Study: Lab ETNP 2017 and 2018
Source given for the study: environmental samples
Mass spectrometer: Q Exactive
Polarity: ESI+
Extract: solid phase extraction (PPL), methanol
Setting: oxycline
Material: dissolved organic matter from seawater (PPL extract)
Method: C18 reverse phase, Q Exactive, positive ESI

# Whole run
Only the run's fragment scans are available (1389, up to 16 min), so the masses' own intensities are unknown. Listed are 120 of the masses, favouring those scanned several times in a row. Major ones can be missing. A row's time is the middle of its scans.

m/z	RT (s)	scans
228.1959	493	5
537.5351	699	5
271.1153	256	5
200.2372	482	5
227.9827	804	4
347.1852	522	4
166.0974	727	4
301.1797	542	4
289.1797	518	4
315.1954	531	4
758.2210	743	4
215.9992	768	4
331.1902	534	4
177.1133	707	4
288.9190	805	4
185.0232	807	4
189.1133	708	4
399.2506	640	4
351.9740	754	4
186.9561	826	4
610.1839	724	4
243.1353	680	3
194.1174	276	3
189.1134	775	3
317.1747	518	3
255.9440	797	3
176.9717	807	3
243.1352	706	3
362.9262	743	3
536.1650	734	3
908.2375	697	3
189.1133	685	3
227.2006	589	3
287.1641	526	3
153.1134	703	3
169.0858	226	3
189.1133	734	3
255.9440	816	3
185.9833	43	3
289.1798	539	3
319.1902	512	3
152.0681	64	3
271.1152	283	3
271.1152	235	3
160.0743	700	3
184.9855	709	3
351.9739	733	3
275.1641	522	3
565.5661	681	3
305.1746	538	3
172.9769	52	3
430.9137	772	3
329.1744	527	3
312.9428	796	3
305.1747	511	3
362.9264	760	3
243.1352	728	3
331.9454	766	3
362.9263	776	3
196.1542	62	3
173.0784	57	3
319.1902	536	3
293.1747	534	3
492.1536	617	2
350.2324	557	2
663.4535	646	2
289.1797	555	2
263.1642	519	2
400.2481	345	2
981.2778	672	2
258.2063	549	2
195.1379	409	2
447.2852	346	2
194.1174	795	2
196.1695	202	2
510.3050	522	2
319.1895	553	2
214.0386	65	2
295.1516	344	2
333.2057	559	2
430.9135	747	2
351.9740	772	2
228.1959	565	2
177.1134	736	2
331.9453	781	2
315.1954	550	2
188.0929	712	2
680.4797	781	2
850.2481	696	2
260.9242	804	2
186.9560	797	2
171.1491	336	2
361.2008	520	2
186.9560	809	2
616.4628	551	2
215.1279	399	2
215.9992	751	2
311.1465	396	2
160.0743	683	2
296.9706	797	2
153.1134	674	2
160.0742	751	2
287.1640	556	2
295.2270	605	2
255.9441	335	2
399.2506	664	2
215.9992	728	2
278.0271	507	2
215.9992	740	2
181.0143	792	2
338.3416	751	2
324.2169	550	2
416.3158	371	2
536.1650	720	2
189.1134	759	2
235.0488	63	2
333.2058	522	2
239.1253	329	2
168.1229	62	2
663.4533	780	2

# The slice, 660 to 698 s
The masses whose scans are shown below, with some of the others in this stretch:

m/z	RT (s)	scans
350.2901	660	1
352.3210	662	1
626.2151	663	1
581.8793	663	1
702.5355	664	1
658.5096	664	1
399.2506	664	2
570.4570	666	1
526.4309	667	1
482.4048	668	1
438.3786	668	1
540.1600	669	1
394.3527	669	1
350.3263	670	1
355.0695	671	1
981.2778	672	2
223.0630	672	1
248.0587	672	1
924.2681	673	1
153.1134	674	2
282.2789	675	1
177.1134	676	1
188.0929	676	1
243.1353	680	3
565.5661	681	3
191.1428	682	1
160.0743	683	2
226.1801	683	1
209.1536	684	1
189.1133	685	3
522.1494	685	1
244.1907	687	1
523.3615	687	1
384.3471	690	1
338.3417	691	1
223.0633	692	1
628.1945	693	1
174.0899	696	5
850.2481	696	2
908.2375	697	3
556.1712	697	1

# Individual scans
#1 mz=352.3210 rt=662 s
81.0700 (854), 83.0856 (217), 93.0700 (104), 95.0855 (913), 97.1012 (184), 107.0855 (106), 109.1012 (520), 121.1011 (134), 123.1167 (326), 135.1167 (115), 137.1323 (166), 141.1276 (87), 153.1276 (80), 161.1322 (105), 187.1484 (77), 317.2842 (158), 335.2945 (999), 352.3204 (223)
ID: A weak lead: FA 22:3, C22H38O2, [M+NH4]+. Confidence 0.55.
Peak formulas, by exact mass: 81.0700: C6H9+; 83.0856: C6H11+; 93.0700: C7H9+; 95.0855: C7H11+; 97.1012: C7H13+; 107.0855: C8H11+; 109.1012: C8H13+; 121.1011: C9H13+; 123.1167: C9H15+; 135.1167: C10H15+; 137.1323: C10H17+; 141.1276: C9H17O+; 153.1276: C10H17O+; 161.1322: C12H17+; 187.1484: C14H19+; 317.2842: C22H37O+ (H2O + NH3 lost); 335.2945: C22H39O2+ (NH3 lost); 352.3204: precursor

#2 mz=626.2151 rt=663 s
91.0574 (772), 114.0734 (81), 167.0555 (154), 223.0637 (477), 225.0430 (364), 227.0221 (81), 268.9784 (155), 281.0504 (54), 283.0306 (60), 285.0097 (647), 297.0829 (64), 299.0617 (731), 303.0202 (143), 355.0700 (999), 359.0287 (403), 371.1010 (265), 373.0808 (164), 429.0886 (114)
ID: Reads as siloxane background ion. Confidence 0.95.

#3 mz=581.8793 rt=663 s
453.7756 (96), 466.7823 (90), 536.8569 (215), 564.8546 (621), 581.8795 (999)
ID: Reads as inorganic or metal-containing ion. Confidence 0.65.

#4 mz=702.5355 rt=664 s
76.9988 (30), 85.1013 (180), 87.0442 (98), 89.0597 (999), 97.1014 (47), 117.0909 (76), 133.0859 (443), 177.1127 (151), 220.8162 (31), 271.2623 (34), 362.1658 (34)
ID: C35H76NO12+; most likely C35H72O12 as [M+NH4]+. No structure assigned. Confidence 0.79.
Peak formulas, by exact mass: 85.1013: C6H13+; 87.0442: C4H7O2+; 89.0597: C4H9O2+; 97.1014: C7H13+; 117.0909: C6H13O2+; 133.0859: C6H13O3+; 177.1127: C8H17O4+
Possible structures for C35H72O12 [M+NH4]+ (probability): CCCCCCCCCCCCCOCCOCCOCCOCCOCCOCCOCCOCCOCCOCCOCCO 47%; CC(C)CCCCCCCCCCOCCOCCOCCOCCOCCOCCOCCOCCOCCOCCOCCO 4%; something else 49%

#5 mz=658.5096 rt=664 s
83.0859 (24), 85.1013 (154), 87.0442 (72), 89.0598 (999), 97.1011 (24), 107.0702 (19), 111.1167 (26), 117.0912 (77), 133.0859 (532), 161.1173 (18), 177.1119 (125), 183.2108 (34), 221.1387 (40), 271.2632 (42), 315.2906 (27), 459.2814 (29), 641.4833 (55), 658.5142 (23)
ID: [M+NH4]+ of C33H68O11; a weak lead is C13-Alcohol-10-ethoxylate, CCCCCCCCCCCCCOCCOCCOCCOCCOCCOCCOCCOCCOCCOCCO or something close to it. Confidence 0.52. Class: Organooxygen compounds.
Peak formulas, by exact mass: 85.1013: C6H13+; 87.0442: C4H7O2+; 89.0598: C4H9O2+; 117.0912: C6H13O2+; 133.0859: C6H13O3+; 177.1119: C8H17O4+; 221.1387: C10H21O5+; 271.2632: C17H35O2+; 641.4833: C33H69O11+ (NH3 lost); 658.5142: precursor
Possible structures for C33H68O11 [M+NH4]+ (probability): C13-Alcohol-10-ethoxylate, CCCCCCCCCCCCCOCCOCCOCCOCCOCCOCCOCCOCCOCCOCCO 41%; CC(C)CCCCCCCCCCOCCOCCOCCOCCOCCOCCOCCOCCOCCOCCO 5%; something else 54%

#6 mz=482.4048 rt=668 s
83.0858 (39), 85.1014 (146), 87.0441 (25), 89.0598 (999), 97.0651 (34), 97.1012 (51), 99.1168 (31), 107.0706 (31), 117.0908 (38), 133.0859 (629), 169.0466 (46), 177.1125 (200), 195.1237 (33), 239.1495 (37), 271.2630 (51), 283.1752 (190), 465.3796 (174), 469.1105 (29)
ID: C25H56NO7+; most likely C25H52O7 as [M+NH4]+. No structure assigned. Confidence 0.86. Class: Organooxygen compounds.
Peak formulas, by exact mass: 85.1014: C6H13+; 97.1012: C7H13+; 283.1752: C12H27O7+; 465.3796: C25H53O7+ (NH3 lost)
Possible structures for C25H52O7 [M+NH4]+ (probability): CCCCCCCCCCCCCOCCOCCOCCOCCOCCOCCO 27%; CCCCCCCCCCCC(C)OCCOCCOCCOCCOCCOCCO (in silico) 8%; something else 65%

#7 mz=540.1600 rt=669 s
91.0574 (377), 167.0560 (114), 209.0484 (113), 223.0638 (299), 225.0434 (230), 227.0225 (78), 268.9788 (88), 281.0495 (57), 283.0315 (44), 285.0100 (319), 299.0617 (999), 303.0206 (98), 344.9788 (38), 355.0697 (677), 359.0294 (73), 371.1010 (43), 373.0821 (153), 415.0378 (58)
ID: Reads as siloxane background ion. Confidence 0.95.

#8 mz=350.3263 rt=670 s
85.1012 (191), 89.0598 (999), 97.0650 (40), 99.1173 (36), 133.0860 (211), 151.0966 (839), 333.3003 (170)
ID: [M+NH4]+ of C19H40O4; a weak lead is 2-[2-(2-tridecoxyethoxy)ethoxy]ethanol, CCCCCCCCCCCCCOCCOCCOCCO or something close to it. Confidence 0.57. Class: Organooxygen compounds.
Peak formulas, by exact mass: 85.1012: C6H13+; 97.0650: C6H9O+; 151.0966: C6H15O4+; 333.3003: C19H41O4+ (NH3 lost)

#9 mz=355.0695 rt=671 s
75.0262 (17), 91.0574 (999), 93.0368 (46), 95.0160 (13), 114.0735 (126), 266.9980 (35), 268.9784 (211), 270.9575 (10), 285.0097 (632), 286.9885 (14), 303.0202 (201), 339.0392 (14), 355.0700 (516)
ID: Reads as siloxane background ion. Confidence 0.95.

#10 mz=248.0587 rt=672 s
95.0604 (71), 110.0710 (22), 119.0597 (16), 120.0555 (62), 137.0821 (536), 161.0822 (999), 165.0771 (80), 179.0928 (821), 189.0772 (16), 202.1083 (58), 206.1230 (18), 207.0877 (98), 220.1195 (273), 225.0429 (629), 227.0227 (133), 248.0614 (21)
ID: Fragments with one fitting formula: 161.0822 C8H9N4+, 120.0555 C6H6N3+, 95.0604 C5H7N2+.

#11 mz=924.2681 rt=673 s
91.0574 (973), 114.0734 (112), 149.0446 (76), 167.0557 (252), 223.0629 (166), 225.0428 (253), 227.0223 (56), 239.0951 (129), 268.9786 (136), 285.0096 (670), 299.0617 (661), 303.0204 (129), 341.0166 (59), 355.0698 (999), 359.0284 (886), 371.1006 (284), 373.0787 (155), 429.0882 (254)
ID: Reads as siloxane background ion. Confidence 0.95.

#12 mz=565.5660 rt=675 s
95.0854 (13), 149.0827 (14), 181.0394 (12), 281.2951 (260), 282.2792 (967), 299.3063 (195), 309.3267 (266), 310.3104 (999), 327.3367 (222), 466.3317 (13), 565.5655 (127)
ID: [M+H]+ of C36H72N2O2; probably N-[2-(hexadecanoylamino)ethyl]octadecanamide, CCCCCCCCCCCCCCCCCC(=O)NCCNC(=O)CCCCCCCCCCCCCCC or a near isomer. Confidence 0.73. Class: Fatty Acyls.
Peak formulas, by exact mass: 281.2951: C18H37N2+; 282.2792: C18H36NO+; 299.3063: C18H39N2O+; 309.3267: C20H41N2+; 310.3104: C20H40NO+; 327.3367: C20H43N2O+; 565.5655: precursor

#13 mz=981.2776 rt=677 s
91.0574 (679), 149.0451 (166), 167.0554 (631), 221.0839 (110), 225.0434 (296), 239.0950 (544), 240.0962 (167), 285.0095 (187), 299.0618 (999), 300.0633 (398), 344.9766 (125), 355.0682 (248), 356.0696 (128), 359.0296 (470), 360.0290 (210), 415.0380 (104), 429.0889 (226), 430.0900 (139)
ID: Reads as siloxane background ion. Confidence 0.95.

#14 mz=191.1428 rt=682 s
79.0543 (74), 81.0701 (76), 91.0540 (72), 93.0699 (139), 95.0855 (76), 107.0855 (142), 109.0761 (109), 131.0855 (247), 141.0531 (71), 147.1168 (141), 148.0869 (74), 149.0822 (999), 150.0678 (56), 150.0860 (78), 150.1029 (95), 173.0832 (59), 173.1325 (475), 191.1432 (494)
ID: The ion is C13H19O+. Confidence 0.98.
Peak formulas, by exact mass: 79.0543: C6H7+; 81.0701: C6H9+; 91.0540: C7H7+; 93.0699: C7H9+ (C6H10O lost); 95.0855: C7H11+ (C6H8O lost); 107.0855: C8H11+ (C5H8O lost); 131.0855: C10H11+ (C3H8O lost); 147.1168: C11H15+ (C2H4O lost); 173.1325: C13H17+ (H2O lost); 191.1432: precursor

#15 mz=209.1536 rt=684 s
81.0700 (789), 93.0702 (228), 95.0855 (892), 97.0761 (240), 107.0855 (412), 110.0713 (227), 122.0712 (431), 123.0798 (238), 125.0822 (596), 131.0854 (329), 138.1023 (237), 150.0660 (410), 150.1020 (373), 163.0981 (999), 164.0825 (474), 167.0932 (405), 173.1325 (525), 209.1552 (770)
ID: Losses from the precursor: 2 H2O to 173.1325. Fragments with one fitting formula: 138.1023 C7H12N3+, 107.0855 C8H11+, 95.0855 C7H11+, 93.0702 C7H9+, 81.0700 C6H9+.

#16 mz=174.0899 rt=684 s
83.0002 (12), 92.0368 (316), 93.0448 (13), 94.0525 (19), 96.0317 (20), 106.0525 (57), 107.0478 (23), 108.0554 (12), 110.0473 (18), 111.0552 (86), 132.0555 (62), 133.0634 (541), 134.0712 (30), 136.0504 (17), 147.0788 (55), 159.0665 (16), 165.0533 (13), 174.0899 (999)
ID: Losses from the precursor: HCN to 147.0788. Fragments with one fitting formula: 134.0712 C7H8N3+, 132.0555 C7H6N3+.

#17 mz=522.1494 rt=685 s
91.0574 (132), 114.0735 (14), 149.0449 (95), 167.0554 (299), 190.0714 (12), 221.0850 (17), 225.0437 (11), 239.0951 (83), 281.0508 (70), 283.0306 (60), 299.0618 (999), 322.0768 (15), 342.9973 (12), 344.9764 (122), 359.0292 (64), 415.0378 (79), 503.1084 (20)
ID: Reads as siloxane background ion. Confidence 0.95.

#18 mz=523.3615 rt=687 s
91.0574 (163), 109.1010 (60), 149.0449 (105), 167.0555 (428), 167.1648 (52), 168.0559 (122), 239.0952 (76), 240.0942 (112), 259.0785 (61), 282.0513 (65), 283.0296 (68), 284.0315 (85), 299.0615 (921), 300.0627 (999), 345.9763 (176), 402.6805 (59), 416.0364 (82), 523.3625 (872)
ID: Reads as siloxane background ion. Confidence 0.95.

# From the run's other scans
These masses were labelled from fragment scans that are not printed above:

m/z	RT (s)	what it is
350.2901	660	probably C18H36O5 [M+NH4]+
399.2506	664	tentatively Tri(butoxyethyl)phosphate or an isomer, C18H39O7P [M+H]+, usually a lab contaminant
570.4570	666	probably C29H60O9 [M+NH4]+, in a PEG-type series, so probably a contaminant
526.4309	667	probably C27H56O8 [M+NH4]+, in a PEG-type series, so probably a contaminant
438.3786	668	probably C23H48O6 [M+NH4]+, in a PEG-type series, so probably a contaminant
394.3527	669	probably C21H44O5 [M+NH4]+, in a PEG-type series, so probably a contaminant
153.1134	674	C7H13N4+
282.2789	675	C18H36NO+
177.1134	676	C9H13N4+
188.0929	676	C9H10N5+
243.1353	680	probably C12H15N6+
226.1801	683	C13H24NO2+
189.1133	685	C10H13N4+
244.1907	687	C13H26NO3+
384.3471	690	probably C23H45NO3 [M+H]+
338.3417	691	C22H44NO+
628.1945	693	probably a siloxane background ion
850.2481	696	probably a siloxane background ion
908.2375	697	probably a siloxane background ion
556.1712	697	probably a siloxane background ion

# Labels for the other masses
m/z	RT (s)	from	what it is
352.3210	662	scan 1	tentatively FA 22:3, C22H38O2 [M+NH4]+
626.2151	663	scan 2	probably a siloxane background ion
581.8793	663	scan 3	probably an inorganic or metal-containing ion
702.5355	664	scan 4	probably C35H72O12 [M+NH4]+
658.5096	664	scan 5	tentatively C13-Alcohol-10-ethoxylate or an isomer, C33H68O11 [M+NH4]+, usually a lab contaminant
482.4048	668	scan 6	probably C25H52O7 [M+NH4]+, in a PEG-type series, so probably a contaminant
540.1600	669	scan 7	probably a siloxane background ion
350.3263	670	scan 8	tentatively 2-[2-(2-tridecoxyethoxy)ethoxy]ethanol or an isomer, C19H40O4 [M+NH4]+, usually a lab contaminant
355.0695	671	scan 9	probably a siloxane background ion
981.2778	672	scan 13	probably a siloxane background ion
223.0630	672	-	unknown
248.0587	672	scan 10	unknown
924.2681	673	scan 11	probably a siloxane background ion
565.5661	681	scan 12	likely N-[2-(hexadecanoylamino)ethyl]octadecanamide or an isomer, C36H72N2O2 [M+H]+, usually a lab contaminant
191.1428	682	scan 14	C13H19O+
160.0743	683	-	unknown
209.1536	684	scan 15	unknown
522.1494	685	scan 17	probably a siloxane background ion
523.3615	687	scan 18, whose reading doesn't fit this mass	unknown
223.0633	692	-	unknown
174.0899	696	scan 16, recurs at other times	unknown (perhaps background, or a peak's tail)